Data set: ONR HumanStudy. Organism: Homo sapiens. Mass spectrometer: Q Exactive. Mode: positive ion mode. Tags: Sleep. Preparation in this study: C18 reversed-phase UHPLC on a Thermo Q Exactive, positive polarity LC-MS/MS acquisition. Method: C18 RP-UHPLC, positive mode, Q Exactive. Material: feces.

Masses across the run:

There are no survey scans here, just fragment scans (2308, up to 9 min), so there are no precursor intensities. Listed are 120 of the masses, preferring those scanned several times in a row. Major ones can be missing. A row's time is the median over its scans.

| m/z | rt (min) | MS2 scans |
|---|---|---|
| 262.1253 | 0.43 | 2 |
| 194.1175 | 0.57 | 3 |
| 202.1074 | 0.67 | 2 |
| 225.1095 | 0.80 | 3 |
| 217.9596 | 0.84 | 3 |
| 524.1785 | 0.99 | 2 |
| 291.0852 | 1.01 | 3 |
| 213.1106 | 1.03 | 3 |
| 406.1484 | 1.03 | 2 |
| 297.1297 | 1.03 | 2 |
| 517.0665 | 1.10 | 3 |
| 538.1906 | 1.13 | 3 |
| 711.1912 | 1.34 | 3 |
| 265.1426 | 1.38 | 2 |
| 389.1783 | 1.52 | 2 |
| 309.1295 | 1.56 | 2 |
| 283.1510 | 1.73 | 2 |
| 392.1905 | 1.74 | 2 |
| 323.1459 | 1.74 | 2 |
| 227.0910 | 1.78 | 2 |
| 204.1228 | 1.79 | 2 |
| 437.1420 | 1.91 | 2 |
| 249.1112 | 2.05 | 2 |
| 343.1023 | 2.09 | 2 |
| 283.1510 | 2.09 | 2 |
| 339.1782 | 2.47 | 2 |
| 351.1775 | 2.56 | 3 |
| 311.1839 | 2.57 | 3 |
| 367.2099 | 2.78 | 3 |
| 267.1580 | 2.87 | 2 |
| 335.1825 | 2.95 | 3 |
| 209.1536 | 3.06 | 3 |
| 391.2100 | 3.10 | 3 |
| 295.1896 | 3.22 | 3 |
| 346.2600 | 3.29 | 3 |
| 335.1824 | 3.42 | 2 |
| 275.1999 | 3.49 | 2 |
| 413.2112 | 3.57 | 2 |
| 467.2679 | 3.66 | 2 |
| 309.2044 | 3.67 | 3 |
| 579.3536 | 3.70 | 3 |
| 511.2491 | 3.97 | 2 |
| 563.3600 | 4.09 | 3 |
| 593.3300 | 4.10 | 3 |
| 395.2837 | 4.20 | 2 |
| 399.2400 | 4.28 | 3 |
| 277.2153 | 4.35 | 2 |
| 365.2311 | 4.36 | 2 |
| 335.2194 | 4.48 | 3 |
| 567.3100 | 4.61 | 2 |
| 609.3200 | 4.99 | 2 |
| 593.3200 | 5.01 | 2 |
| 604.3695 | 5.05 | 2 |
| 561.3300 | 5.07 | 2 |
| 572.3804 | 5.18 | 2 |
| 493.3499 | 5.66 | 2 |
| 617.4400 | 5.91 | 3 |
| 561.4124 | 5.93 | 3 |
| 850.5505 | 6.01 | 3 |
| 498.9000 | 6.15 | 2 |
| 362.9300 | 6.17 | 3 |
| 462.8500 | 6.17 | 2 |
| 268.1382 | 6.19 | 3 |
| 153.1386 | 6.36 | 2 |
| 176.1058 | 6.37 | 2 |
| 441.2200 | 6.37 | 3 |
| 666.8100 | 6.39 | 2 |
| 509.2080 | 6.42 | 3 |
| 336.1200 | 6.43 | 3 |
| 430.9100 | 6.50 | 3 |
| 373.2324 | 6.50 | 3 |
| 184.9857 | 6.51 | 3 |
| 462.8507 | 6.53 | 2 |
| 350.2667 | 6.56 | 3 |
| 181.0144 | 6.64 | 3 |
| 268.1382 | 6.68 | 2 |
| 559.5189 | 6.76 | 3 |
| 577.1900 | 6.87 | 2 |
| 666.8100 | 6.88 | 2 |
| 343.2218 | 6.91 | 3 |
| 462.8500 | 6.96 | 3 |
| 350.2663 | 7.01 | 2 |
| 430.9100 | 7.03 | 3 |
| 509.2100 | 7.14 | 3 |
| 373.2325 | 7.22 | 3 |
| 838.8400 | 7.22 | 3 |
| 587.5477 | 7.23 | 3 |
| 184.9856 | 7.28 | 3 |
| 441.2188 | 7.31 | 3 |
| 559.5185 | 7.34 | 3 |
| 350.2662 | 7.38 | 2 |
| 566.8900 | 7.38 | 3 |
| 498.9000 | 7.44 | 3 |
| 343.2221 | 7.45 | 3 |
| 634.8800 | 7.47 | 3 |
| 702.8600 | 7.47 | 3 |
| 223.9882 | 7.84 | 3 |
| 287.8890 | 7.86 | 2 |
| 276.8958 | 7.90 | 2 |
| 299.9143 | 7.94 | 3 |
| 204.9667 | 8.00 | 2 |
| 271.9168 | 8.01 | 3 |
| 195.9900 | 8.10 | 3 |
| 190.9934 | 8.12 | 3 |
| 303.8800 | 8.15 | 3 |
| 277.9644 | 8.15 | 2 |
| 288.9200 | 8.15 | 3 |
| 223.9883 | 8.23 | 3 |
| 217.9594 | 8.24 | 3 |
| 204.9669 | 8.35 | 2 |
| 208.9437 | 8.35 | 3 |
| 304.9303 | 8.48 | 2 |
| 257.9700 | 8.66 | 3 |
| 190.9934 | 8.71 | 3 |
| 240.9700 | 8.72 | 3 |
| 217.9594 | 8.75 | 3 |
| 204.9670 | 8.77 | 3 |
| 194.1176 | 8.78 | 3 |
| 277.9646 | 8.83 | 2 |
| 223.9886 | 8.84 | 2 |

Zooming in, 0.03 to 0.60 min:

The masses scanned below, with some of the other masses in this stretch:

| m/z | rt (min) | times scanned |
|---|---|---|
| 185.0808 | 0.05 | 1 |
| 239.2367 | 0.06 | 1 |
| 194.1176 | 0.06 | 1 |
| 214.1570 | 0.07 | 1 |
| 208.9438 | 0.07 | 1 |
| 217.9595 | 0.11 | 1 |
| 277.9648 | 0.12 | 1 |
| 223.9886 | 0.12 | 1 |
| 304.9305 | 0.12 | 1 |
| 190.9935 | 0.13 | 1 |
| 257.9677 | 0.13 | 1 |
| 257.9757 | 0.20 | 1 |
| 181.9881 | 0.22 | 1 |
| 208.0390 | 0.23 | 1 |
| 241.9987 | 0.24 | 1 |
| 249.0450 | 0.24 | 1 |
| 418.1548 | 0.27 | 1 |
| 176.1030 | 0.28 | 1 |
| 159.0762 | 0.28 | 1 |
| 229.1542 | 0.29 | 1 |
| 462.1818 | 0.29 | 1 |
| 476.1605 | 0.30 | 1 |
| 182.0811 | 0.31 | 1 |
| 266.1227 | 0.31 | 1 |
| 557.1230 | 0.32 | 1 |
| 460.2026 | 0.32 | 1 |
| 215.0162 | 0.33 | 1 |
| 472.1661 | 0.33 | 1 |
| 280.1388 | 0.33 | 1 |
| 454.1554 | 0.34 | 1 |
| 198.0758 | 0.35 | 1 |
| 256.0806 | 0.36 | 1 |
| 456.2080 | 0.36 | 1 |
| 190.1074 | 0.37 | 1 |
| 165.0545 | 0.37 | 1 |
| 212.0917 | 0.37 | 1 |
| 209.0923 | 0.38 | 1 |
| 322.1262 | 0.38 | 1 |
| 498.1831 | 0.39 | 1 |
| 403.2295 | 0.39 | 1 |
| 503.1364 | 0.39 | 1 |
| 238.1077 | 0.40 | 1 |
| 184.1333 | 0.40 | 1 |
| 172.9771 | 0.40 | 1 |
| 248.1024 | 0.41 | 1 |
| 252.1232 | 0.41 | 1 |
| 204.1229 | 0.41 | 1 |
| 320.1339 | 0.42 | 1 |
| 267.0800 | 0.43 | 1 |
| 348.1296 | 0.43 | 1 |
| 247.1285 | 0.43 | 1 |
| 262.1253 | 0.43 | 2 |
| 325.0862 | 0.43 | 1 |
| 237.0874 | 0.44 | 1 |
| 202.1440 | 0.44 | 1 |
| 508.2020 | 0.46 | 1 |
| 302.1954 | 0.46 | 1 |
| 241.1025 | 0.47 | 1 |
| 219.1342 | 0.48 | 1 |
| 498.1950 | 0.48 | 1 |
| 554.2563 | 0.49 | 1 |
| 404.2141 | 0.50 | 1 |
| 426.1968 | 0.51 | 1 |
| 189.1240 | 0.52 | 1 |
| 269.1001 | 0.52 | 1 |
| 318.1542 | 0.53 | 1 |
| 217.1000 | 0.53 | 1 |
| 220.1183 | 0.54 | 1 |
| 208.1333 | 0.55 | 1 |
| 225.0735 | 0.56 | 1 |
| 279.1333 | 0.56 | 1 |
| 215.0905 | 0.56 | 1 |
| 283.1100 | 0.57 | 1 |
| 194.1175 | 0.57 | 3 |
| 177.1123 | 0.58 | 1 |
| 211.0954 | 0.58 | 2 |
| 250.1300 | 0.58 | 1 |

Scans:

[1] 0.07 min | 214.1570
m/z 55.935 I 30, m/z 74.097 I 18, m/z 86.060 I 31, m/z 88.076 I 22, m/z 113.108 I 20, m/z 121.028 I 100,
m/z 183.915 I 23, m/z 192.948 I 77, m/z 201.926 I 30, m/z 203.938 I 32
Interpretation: Fragments with one fitting formula: 113.108 C6H13N2+, 88.076 C4H10NO+, 86.060 C4H8NO+, 74.097 C4H12N+.

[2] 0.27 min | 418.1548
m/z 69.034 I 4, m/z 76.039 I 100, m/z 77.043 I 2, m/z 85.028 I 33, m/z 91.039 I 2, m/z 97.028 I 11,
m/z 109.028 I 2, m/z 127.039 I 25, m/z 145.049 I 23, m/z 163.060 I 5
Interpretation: Ranked ion formulas (unconfirmed): C14H28NO13+, score 0.60. Under C14H28NO13+: fragments: 163.060 C6H11O5+, 145.049 C6H9O4+, 127.039 C6H7O3+, 97.028 C5H5O2+, 85.028 C4H5O2+.

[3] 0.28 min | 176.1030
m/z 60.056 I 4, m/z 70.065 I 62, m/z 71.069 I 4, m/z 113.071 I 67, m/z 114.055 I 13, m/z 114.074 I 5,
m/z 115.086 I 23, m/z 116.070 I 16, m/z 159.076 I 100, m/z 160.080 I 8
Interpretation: Level 2: Citrulline | C6H13N3O3 | [M+H]+ | NC(=O)NCCCC(N)C(=O)O. (Organic acids and derivatives / Carboxylic acids and derivatives).
Assigned peaks:
159.076 C6H11N2O3+ (NH3 lost)
116.070 C5H10NO2+ (CH4N2O lost)
115.086 C5H11N2O+ (CH3NO2 lost)
114.055 C5H8NO2+ (CH6N2O lost)
113.071 C5H9N2O+ (CH5NO2 lost)
70.065 C4H8N+

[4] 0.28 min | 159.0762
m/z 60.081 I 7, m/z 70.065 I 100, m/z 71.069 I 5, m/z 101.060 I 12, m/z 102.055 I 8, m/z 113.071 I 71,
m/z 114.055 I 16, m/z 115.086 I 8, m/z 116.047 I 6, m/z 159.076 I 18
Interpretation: Elutes with scan 3, and the two masses fit one molecule, C6H13N3O3, as [M+H]+ there and [M+H-NH3]+ here. So this ion is probably C6H11N2O3+.
Assigned peaks:
159.076 C6H11N2O3+ (precursor)
115.086 C5H11N2O+ (CO2 lost)
114.055 C5H8NO2+ (CH3NO lost)
113.071 C5H9N2O+ (CH2O2 lost)
102.055 C4H8NO2+ (C2H3NO lost)
101.060 C5H9O2+ (CH2N2O lost)
70.065 C4H8N+ (C2H3NO3 lost)
60.081 C3H10N+ (C3HNO3 lost)

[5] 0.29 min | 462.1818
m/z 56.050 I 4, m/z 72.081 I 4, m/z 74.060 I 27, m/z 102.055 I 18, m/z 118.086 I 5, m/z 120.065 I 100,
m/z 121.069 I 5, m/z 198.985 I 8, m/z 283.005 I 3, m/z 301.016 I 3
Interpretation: Fragments with one fitting formula: 120.065 C4H10NO3+, 118.086 C5H12NO2+, 102.055 C4H8NO2+, 74.060 C3H8NO+.

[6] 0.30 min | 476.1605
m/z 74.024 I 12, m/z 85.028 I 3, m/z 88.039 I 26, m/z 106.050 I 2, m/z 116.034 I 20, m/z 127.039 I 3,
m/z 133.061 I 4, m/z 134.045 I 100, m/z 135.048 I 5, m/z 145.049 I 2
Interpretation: Fragments with one fitting formula: 116.034 C4H6NO3+, 88.039 C3H6NO2+, 74.024 C2H4NO2+.

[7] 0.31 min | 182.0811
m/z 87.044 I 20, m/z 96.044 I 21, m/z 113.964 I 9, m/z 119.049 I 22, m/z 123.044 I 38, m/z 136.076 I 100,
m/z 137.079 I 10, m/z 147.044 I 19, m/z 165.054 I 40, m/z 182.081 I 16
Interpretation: C9H11NO3, [M+H]+: Tyrosine or an isomer (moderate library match). NC(Cc1ccc(O)cc1)C(=O)O.
Assigned peaks:
182.081 C9H12NO3+ (precursor)
165.054 C9H9O3+ (NH3 lost)
147.044 C9H7O2+ (H2O + NH3 lost)
136.076 C8H10NO+ (CH2O2 lost)
123.044 C7H7O2+ (C2H5NO lost)
119.049 C8H7O+ (CH5NO2 lost)

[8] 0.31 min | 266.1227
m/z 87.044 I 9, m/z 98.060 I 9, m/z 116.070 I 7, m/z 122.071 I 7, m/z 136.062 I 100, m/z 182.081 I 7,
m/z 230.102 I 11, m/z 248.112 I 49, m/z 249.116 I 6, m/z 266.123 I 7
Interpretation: Likely formula C10H19NO7 ([M+H]+, ion C10H20NO7+).

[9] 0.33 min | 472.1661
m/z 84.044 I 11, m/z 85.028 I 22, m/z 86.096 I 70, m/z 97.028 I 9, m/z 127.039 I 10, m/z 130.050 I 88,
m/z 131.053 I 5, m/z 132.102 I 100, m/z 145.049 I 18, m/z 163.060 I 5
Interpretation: Best ion formula, uncertain: C17H30NO14+. (p = 0.67).
Assigned peaks:
163.060 C6H11O5+
145.049 C6H9O4+
132.102 C6H14NO2+
130.050 C5H8NO3+
127.039 C6H7O3+
97.028 C5H5O2+
86.096 C5H12N+
85.028 C4H5O2+
84.044 C4H6NO+

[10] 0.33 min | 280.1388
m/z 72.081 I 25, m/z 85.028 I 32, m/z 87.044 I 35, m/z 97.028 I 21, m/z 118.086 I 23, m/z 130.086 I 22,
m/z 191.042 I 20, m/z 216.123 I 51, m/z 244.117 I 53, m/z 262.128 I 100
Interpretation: Likely formula C11H21NO7 ([M+H]+, ion C11H22NO7+). (p = 0.94). Likely class: Carboxylic acids and derivatives.
Assigned peaks:
262.128 C11H20NO6+ (H2O lost)
244.117 C11H18NO5+ (2 H2O lost)
216.123 C10H18NO4+ (CH2O2 + H2O lost)
130.086 C6H12NO2+
118.086 C5H12NO2+
97.028 C5H5O2+
87.044 C4H7O2+
85.028 C4H5O2+
72.081 C4H10N+
Structure candidates for C11H21NO7 [M+H]+, most likely first:
N-(1-Deoxy-1-fructosyl)valine, CC(C)C(NCC1(O)OC(CO)C(O)C1O)C(=O)O, p=0.15
CC(C)C(NCC(=O)C(O)C(O)C(O)CO)C(=O)O, p=0.08
N-(1-deoxy-fructopyranos-1-yl)-valine betaine, CC(C)C(NCC1(O)OCC(O)C(O)C1O)C(=O)O, p=0.07
none of these, p=0.70

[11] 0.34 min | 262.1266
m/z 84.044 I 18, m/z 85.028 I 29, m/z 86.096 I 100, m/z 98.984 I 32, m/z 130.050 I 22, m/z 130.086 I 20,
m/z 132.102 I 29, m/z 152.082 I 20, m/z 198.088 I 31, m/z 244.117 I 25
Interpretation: Likely formula C11H19NO6 ([M+H]+, ion C11H20NO6+). A better scan would help confirm this. (p = 0.79).
Assigned peaks:
244.117 C11H18NO5+ (H2O lost)
198.088 C10H14O4+•
132.102 C6H14NO2+
130.086 C6H12NO2+
130.050 C5H8NO3+
86.096 C5H12N+
85.028 C4H5O2+
84.044 C4H6NO+

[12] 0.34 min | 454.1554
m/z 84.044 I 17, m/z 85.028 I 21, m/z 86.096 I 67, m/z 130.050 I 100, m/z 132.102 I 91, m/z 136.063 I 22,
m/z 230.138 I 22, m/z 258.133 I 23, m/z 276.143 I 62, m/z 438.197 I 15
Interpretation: Best ion formula, uncertain: C17H28NO13+. (p = 0.75).
Assigned peaks:
276.143 C12H22NO6+
258.133 C12H20NO5+
230.138 C11H20NO4+
132.102 C6H14NO2+
130.050 C5H8NO3+
86.096 C5H12N+
85.028 C4H5O2+
84.044 C4H6NO+

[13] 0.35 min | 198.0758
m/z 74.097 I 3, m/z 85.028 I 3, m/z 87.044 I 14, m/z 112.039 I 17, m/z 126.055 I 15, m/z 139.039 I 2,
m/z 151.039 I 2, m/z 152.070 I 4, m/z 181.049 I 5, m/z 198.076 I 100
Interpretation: Ion formula C9H12NO4+; adduct and structure open. (p = 1.00).
Assigned peaks:
198.076 C9H12NO4+ (precursor)
181.049 C9H9O4+ (NH3 lost)
152.070 C8H10NO2+ (CH2O2 lost)
151.039 C8H7O3+ (CH5NO lost)
139.039 C7H7O3+ (C2H5NO lost)
126.055 C6H8NO2+ (C3H4O2 lost)
112.039 C5H6NO2+ (C4H6O2 lost)
87.044 C4H7O2+
85.028 C4H5O2+

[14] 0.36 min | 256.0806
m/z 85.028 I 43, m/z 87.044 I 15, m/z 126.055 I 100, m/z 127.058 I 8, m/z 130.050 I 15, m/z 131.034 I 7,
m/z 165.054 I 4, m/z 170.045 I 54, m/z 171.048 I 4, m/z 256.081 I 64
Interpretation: Ion formula C11H14NO6+; adduct and structure open. (p = 0.99). Likely class: Carboxylic acids and derivatives.
Assigned peaks:
256.081 C11H14NO6+ (precursor)
170.045 C7H8NO4+ (C4H6O2 lost)
165.054 C9H9O3+ (C2H5NO3 lost)
131.034 C5H7O4+
130.050 C5H8NO3+
126.055 C6H8NO2+
87.044 C4H7O2+
85.028 C4H5O2+
Structure candidates for C11H13NO6 [M+H]+, most likely first:
Diroximel, COC(=O)C=CC(=O)OCCN1C(=O)CCC1=O, p=0.35
2-(3-hydroxy-2-methyl-4-oxo-1-pyridinyl)pentanedioic acid, Cc1c(O)c(=O)ccn1C(CCC(=O)O)C(=O)O, p=0.20
none of these, p=0.45

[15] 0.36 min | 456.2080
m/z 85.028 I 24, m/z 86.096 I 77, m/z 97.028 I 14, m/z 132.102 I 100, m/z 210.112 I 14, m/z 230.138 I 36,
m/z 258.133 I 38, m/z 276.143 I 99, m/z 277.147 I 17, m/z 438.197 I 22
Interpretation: Likely formula C18H33NO12 ([M+H]+, ion C18H34NO12+). (p = 0.94).
Assigned peaks:
438.197 C18H32NO11+ (H2O lost)
276.143 C12H22NO6+
258.133 C12H20NO5+
230.138 C11H20NO4+
210.112 C11H16NO3+
132.102 C6H14NO2+
97.028 C5H5O2+
86.096 C5H12N+
85.028 C4H5O2+
Structure candidates for C18H33NO12 [M+H]+, most likely first:
CC(C)CC(NCC1(O)OC(CO)C(OC2OC(CO)C(O)C(O)C2O)C1O)C(=O)O, p=0.10
CC(C)CC(NCC1(O)OCC(O)C(OC2OC(CO)C(O)C(O)C2O)C1O)C(=O)O, p=0.08
none of these, p=0.82

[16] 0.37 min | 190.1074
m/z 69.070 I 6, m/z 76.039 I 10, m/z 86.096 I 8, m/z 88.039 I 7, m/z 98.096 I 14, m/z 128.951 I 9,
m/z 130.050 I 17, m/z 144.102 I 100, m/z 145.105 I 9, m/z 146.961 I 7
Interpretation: Ion formula C8H16NO4+; adduct and structure open. (p = 1.00).
Assigned peaks:
144.102 C7H14NO2+ (CH2O2 lost)
130.050 C5H8NO3+ (C3H8O lost)
98.096 C6H12N+ (C2H4O4 lost)
88.039 C3H6NO2+
86.096 C5H12N+
76.039 C2H6NO2+
69.070 C5H9+

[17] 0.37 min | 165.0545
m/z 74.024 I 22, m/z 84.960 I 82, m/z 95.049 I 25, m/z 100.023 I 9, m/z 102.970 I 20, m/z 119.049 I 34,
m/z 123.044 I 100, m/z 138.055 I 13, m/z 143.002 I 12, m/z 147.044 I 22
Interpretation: Elutes with scan 7, and together they fit one molecule, C9H11NO3, as [M+H]+ there and [M+H-NH3]+ here. So this ion is probably C9H9O3+.
Assigned peaks:
147.044 C9H7O2+ (H2O lost)
123.044 C7H7O2+ (C2H2O lost)
119.049 C8H7O+ (CH2O2 lost)
95.049 C6H7O+ (C3H2O2 lost)

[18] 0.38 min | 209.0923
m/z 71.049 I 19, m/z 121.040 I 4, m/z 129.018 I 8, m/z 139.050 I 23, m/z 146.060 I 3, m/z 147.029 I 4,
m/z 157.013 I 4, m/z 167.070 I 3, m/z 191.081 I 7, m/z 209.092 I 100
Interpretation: Likely formula C10H12N2O3 ([M+H]+, ion C10H13N2O3+). (p = 0.95).
Assigned peaks:
209.092 C10H13N2O3+ (precursor)
191.081 C10H11N2O2+ (H2O lost)
167.070 C9H11O3+ (CH2N2 lost)
146.060 C9H8NO+ (CH5NO2 lost)
139.050 C6H7N2O2+ (C4H6O lost)
121.040 C6H5N2O+ (C4H8O2 lost)
71.049 C4H7O+

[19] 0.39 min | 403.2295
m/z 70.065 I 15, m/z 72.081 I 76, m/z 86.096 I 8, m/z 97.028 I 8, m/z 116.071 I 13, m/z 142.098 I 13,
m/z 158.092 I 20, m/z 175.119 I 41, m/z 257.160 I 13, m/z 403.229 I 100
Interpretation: Likely formula C16H30N6O6 ([M+H]+, ion C16H31N6O6+). (p = 0.97).
Assigned peaks:
403.229 C16H31N6O6+ (precursor)
257.160 C11H21N4O3+
175.119 C6H15N4O2+
158.092 C6H12N3O2+
142.098 C6H12N3O+
116.071 C5H10NO2+
97.028 C5H5O2+
86.096 C5H12N+
72.081 C4H10N+
70.065 C4H8N+

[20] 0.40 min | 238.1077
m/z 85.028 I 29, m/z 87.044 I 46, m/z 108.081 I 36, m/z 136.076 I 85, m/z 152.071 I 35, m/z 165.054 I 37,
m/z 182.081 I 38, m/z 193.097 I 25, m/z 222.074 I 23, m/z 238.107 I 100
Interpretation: Likely formula C12H15NO4 ([M+H]+, ion C12H16NO4+). (p = 0.76).
Assigned peaks:
238.107 C12H16NO4+ (precursor)
222.074 C11H12NO4+ (CH4 lost)
182.081 C9H12NO3+ (C3H4O lost)
165.054 C9H9O3+ (C3H7NO lost)
152.071 C8H10NO2+ (C4H6O2 lost)
136.076 C8H10NO+
108.081 C7H10N+
87.044 C4H7O2+
85.028 C4H5O2+
Structure candidates for C12H15NO4 [M+H]+, most likely first:
3-(4-hydroxyphenyl)-2-(propanoylamino)propanoic acid, CCC(=O)NC(Cc1ccc(O)cc1)C(=O)O, p=0.11
none of these, p=0.89

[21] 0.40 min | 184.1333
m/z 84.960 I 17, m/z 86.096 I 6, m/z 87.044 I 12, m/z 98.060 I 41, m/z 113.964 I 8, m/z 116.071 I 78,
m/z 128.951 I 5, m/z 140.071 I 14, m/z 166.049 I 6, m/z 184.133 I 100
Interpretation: Likely formula C10H17NO2 ([M+H]+, ion C10H18NO2+). (p = 0.79).
Assigned peaks:
184.133 C10H18NO2+ (precursor)
140.071 C7H10NO2+ (C3H8 lost)
116.071 C5H10NO2+ (C5H8 lost)
98.060 C5H8NO+ (C5H10O lost)
87.044 C4H7O2+ (C6H11N lost)
86.096 C5H12N+ (C5H6O2 lost)

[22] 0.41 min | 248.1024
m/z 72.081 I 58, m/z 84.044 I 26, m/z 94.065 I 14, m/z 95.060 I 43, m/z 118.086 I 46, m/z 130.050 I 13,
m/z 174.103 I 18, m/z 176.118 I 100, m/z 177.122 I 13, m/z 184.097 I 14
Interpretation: Ion formula C12H14N3O3+; adduct and structure open. (p = 0.98). Likely class: Carboxylic acids and derivatives.
Assigned peaks:
176.118 C10H14N3+ (C2O3 lost)
174.103 C10H12N3+ (C2H2O3 lost)
130.050 C5H8NO3+
95.060 C5H7N2+
94.065 C6H8N+
84.044 C4H6NO+
72.081 C4H10N+

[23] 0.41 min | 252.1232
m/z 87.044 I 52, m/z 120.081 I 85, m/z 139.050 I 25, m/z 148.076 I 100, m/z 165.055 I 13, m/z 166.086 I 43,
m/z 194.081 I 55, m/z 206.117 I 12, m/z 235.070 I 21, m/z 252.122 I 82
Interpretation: Likely formula C13H17NO4 ([M+H]+, ion C13H18NO4+). (p = 0.93).
Assigned peaks:
252.122 C13H18NO4+ (precursor)
206.117 C12H16NO2+ (CH2O2 lost)
194.081 C10H12NO3+ (C3H6O lost)
166.086 C9H12NO2+ (C4H6O2 lost)
165.055 C9H9O3+ (C4H9NO lost)
148.076 C9H10NO+
120.081 C8H10N+
87.044 C4H7O2+

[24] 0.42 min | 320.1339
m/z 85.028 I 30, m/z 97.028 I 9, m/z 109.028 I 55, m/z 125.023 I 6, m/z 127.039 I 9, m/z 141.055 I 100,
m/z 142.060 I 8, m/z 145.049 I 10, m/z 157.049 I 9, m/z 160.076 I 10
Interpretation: Likely formula C13H18O8 ([M+NH4]+, ion C13H22NO8+). (p = 0.99).
Assigned peaks:
160.076 C10H10NO+
157.049 C7H9O4+
145.049 C6H9O4+
141.055 C7H9O3+
127.039 C6H7O3+
125.023 C6H5O3+
109.028 C6H5O2+
97.028 C5H5O2+
85.028 C4H5O2+
Structure candidates for C13H18O8 [M+NH4]+, most likely first:
Methoxybenzenediol + O-Hex, COc1cc(O)ccc1OC1OC(CO)C(O)C(O)C1O, p=0.26
COc1cc(O)cc(OC2OC(CO)C(O)C(O)C2O)c1, p=0.13
Tachioside, COc1cc(OC2OC(CO)C(O)C(O)C2O)ccc1O, p=0.12
COc1ccc(O)c(OC2OC(CO)C(O)C(O)C2O)c1, p=0.07
COc1c(O)cccc1OC1OC(CO)C(O)C(O)C1O, p=0.06
none of these, p=0.36

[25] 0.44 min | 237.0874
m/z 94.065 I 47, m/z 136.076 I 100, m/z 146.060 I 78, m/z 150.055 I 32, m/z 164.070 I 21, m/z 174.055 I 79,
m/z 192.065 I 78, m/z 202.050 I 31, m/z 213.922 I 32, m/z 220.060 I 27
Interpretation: Probably not a sample metabolite as such: calcium adduct ion, CaC7H19NO5+. (p = 0.56)

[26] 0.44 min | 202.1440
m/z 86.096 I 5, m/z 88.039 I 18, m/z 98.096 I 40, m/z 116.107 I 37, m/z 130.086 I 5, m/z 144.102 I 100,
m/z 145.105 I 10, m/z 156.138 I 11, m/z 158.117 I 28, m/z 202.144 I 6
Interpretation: Likely formula C10H19NO3 ([M+H]+, ion C10H20NO3+). (p = 0.95). Likely class: Carboxylic acids and derivatives.
Assigned peaks:
202.144 C10H20NO3+ (precursor)
158.117 C8H16NO2+ (C2H4O lost)
156.138 C9H18NO+ (CH2O2 lost)
144.102 C7H14NO2+ (C3H6O lost)
130.086 C6H12NO2+ (C4H8O lost)
116.107 C6H14NO+ (C4H6O2 lost)
98.096 C6H12N+
88.039 C3H6NO2+
86.096 C5H12N+
Structure candidates for C10H19NO3 [M+H]+, most likely first:
CCC(C)C(NCCC(C)=O)C(=O)O (in silico), p=0.05
CC(=O)CC(C)NC(C(=O)O)C(C)C, p=0.05
CC(=O)CCNC(CC(C)C)C(=O)O (in silico), p=0.04
none of these, p=0.86

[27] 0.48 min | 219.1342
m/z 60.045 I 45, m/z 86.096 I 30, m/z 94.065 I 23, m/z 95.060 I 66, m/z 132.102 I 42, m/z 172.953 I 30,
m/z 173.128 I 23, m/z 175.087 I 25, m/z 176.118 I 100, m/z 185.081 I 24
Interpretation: Likely formula C9H18N2O4 ([M+H]+, ion C9H19N2O4+). (p = 0.91). Likely class: Carboxylic acids and derivatives.
Assigned peaks:
173.128 C8H17N2O2+ (CH2O2 lost)
132.102 C6H14NO2+ (C3H5NO2 lost)
95.060 C5H7N2+
94.065 C6H8N+
86.096 C5H12N+
60.045 C2H6NO+

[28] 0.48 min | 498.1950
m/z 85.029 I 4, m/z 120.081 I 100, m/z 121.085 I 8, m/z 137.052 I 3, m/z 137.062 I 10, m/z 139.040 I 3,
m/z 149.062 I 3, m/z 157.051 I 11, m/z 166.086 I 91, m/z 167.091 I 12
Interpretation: Ion formula C23H32NO11+; adduct and structure open. (p = 0.94).
Assigned peaks:
166.086 C9H12NO2+
157.051 C10H7NO+•
120.081 C8H10N+
85.029 C4H5O2+

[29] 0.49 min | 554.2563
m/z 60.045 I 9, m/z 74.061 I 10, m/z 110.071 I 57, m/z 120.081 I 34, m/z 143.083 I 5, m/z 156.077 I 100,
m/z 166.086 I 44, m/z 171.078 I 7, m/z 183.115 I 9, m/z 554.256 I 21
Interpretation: Fragments with one fitting formula: 120.081 C8H10N+, 74.061 C3H8NO+, 60.045 C2H6NO+. Often a marker: 120.081 (phenylalanine immonium); isomers are possible.

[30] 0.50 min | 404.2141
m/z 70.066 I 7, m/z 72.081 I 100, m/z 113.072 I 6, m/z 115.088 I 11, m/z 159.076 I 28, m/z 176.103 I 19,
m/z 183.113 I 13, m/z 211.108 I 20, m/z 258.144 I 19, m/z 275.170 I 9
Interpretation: [M+H]+ of C16H29N5O7; a weak lead is CC(C)C(NC(=O)C(N)CCC(=O)O)C(=O)NC(CCCNC(N)=O)C(=O)O or something close to it. (p = 0.53).
Assigned peaks:
275.170 C11H23N4O4+
258.144 C11H20N3O4+
211.108 C10H15N2O3+
183.113 C9H15N2O2+
176.103 C6H14N3O3+
159.076 C6H11N2O3+
72.081 C4H10N+
70.066 C4H8N+

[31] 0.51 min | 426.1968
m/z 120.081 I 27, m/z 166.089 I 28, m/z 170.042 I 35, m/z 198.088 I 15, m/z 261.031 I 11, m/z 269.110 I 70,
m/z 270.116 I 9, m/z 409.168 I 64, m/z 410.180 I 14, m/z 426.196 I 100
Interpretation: Elutes with scan 30, and together they fit one molecule, C16H29N5O7, as [M+H]+ there and [M+Na]+ here. The ion is then C16H29N5NaO7+.
Assigned peaks:
426.196 C16H29N5NaO7+ (precursor)
410.180 C16H27N4NaO7+•
409.168 C16H26N4NaO7+ (NH3 lost)
170.042 C5H9NNaO4+
120.081 C8H10N+

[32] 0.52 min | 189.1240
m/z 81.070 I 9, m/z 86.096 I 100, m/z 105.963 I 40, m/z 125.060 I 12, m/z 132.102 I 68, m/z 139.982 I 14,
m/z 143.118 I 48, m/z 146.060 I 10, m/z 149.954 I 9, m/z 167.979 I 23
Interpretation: Likely formula C8H16N2O3 ([M+H]+, ion C8H17N2O3+). (p = 0.96). Likely class: Carboxylic acids and derivatives.
Assigned peaks:
143.118 C7H15N2O+ (CH2O2 lost)
132.102 C6H14NO2+ (C2H3NO lost)
125.060 C7H9O2+
86.096 C5H12N+
81.070 C6H9+
Structure candidates for C8H16N2O3 [M+H]+, most likely first:
Gly-Leu, CC(C)CC(NC(=O)CN)C(=O)O, p=0.34
Gly-Ile, CCC(C)C(NC(=O)CN)C(=O)O, p=0.08
none of these, p=0.58

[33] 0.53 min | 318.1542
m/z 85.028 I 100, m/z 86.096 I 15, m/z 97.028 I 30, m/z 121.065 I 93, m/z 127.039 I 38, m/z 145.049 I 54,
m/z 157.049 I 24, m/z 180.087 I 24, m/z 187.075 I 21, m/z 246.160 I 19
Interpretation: Ion formula C14H24NO7+; adduct and structure open. (p = 1.00).
Assigned peaks:
187.075 C12H11O2+
180.087 C6H14NO5+
157.049 C7H9O4+
145.049 C6H9O4+
127.039 C6H7O3+
121.065 C8H9O+
97.028 C5H5O2+
85.028 C4H5O2+

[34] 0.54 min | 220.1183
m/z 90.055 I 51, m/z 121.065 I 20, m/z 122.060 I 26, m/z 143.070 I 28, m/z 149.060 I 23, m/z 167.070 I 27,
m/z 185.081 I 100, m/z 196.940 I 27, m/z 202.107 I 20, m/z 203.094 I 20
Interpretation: Ion formula C9H18NO5+; adduct and structure open. (p = 1.00).
Assigned peaks:
202.107 C9H16NO4+ (H2O lost)
185.081 C9H13O4+ (H2O + NH3 lost)
167.070 C9H11O3+ (2 H2O + NH3 lost)
149.060 C9H9O2+
143.070 C7H11O3+ (C2H7NO2 lost)
121.065 C8H9O+

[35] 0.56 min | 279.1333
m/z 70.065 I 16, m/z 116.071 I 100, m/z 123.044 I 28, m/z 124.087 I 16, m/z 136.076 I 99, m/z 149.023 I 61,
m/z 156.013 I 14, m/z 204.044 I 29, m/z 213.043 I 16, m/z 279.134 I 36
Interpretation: [M+H]+ of C14H18N2O4; probably tyrosyl-proline, NC(Cc1ccc(O)cc1)C(=O)N1CCCC1C(=O)O or a near isomer. (p = 0.75). Likely class: Carboxylic acids and derivatives.
Assigned peaks:
279.134 C14H19N2O4+ (precursor)
149.023 C8H5O3+
136.076 C8H10NO+
123.044 C7H7O2+
116.071 C5H10NO2+
70.065 C4H8N+
Structure candidates for C14H18N2O4 [M+H]+, most likely first:
tyrosyl-proline, NC(Cc1ccc(O)cc1)C(=O)N1CCCC1C(=O)O, p=0.43
none of these, p=0.57

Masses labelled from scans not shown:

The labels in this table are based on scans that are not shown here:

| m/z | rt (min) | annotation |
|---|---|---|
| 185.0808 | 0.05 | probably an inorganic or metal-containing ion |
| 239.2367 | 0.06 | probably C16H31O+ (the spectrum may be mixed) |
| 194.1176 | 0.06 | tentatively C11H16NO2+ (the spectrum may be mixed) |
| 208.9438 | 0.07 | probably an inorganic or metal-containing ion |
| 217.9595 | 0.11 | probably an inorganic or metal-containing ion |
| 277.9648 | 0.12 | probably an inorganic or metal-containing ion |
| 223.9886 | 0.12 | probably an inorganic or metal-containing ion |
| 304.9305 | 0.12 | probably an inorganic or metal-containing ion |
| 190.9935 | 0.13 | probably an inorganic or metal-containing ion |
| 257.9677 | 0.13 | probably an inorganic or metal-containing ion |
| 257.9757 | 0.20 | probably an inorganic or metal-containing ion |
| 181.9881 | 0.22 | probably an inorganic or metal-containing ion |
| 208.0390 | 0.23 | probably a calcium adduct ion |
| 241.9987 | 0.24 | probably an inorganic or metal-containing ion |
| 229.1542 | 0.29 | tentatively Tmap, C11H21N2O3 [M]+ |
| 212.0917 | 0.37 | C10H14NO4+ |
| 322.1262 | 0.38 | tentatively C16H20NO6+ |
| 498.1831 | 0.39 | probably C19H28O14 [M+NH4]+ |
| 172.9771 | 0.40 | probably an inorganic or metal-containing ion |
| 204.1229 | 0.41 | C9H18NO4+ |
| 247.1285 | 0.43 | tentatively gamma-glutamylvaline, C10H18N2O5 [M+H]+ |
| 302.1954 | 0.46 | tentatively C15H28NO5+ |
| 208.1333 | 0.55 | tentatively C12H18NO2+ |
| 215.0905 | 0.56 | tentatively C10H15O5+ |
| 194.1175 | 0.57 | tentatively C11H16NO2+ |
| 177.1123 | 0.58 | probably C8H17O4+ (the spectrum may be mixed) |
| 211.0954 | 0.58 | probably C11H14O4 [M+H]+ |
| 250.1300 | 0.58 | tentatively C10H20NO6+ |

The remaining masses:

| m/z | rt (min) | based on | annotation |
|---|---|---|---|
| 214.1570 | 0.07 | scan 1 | unlabelled |
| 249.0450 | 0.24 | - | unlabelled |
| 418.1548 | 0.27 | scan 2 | unlabelled |
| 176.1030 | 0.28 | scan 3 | putatively Citrulline, C6H13N3O3 [M+H]+ |
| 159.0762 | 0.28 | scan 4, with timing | probably [M+H-NH3]+ of the molecule that gives 176.1030 (putatively Citrulline) |
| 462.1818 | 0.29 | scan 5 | unlabelled |
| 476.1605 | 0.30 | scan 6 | unlabelled |
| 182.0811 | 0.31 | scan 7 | tentatively Tyrosine or an isomer, C9H11NO3 [M+H]+ |
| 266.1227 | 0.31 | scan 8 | probably C10H19NO7 [M+H]+ |
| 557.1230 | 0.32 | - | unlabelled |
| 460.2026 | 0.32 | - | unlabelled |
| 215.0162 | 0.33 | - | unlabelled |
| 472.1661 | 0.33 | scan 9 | tentatively C17H30NO14+ |
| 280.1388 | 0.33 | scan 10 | probably C11H21NO7 [M+H]+ |
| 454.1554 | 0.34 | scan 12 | tentatively C17H28NO13+ |
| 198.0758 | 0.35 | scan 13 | C9H12NO4+ |
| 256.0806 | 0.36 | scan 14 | C11H14NO6+ |
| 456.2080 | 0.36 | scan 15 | probably C18H33NO12 [M+H]+ |
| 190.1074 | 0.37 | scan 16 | C8H16NO4+ |
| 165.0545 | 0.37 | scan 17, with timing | probably [M+H-NH3]+ of the molecule that gives 182.0811 (tentatively Tyrosine or an isomer) |
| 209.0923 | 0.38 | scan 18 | probably C10H12N2O3 [M+H]+ |
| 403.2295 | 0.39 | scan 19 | probably C16H30N6O6 [M+H]+ |
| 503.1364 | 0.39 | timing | probably [M+Na]+ of the molecule that gives 498.1831 (C19H28O14) |
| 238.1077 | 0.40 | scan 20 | probably C12H15NO4 [M+H]+ |
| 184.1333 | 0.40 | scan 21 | probably C10H17NO2 [M+H]+ |
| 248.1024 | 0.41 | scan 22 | C12H14N3O3+ |
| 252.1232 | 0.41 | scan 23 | probably C13H17NO4 [M+H]+ |
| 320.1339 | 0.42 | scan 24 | probably C13H18O8 [M+NH4]+ |
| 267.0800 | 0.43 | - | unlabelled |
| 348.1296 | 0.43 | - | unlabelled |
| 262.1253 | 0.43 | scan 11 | probably C11H19NO6 [M+H]+ |
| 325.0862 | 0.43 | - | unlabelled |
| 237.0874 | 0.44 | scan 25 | probably a calcium adduct ion |
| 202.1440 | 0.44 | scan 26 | probably C10H19NO3 [M+H]+ |
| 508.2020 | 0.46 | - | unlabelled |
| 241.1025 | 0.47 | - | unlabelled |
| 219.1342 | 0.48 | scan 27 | probably C9H18N2O4 [M+H]+ |
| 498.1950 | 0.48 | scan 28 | C23H32NO11+ |
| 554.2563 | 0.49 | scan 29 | unlabelled |
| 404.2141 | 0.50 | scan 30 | tentatively CC(C)C(NC(=O)C(N)CCC(=O)O)C(=O)NC(CCCNC(N)=O)C(=O)O or an isomer, C16H29N5O7 [M+H]+ |
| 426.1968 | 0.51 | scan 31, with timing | probably [M+Na]+ of the molecule that gives 404.2141 (C16H29N5O7) |
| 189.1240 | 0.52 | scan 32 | probably C8H16N2O3 [M+H]+ |
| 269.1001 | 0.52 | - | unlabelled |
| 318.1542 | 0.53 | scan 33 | C14H24NO7+ |
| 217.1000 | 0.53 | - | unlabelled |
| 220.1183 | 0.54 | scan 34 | C9H18NO5+ |
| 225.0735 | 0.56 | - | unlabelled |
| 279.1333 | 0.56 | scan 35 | likely tyrosyl-proline or an isomer, C14H18N2O4 [M+H]+ |
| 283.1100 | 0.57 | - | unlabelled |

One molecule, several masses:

- At 0.28 min, 2 masses probably come from one molecule, putatively Citrulline (C6H13N3O3): 176.1030 [M+H]+ and 159.0762 [M+H-NH3]+.
- At 0.31 min, 2 masses probably come from one molecule, tentatively Tyrosine or an isomer (C9H11NO3): 182.0811 [M+H]+ and 165.0545 [M+H-NH3]+.
- At 0.39 min, 2 masses probably come from one molecule, C19H28O14: 498.1831 [M+NH4]+ and 503.1364 [M+Na]+.
- At 0.50 min, 2 masses probably come from one molecule, tentatively CC(C)C(NC(=O)C(N)CCC(=O)O)C(=O)NC(CCCNC(N)=O)C(=O)O or an isomer (C16H29N5O7): 404.2141 [M+H]+ and 426.1968 [M+Na]+.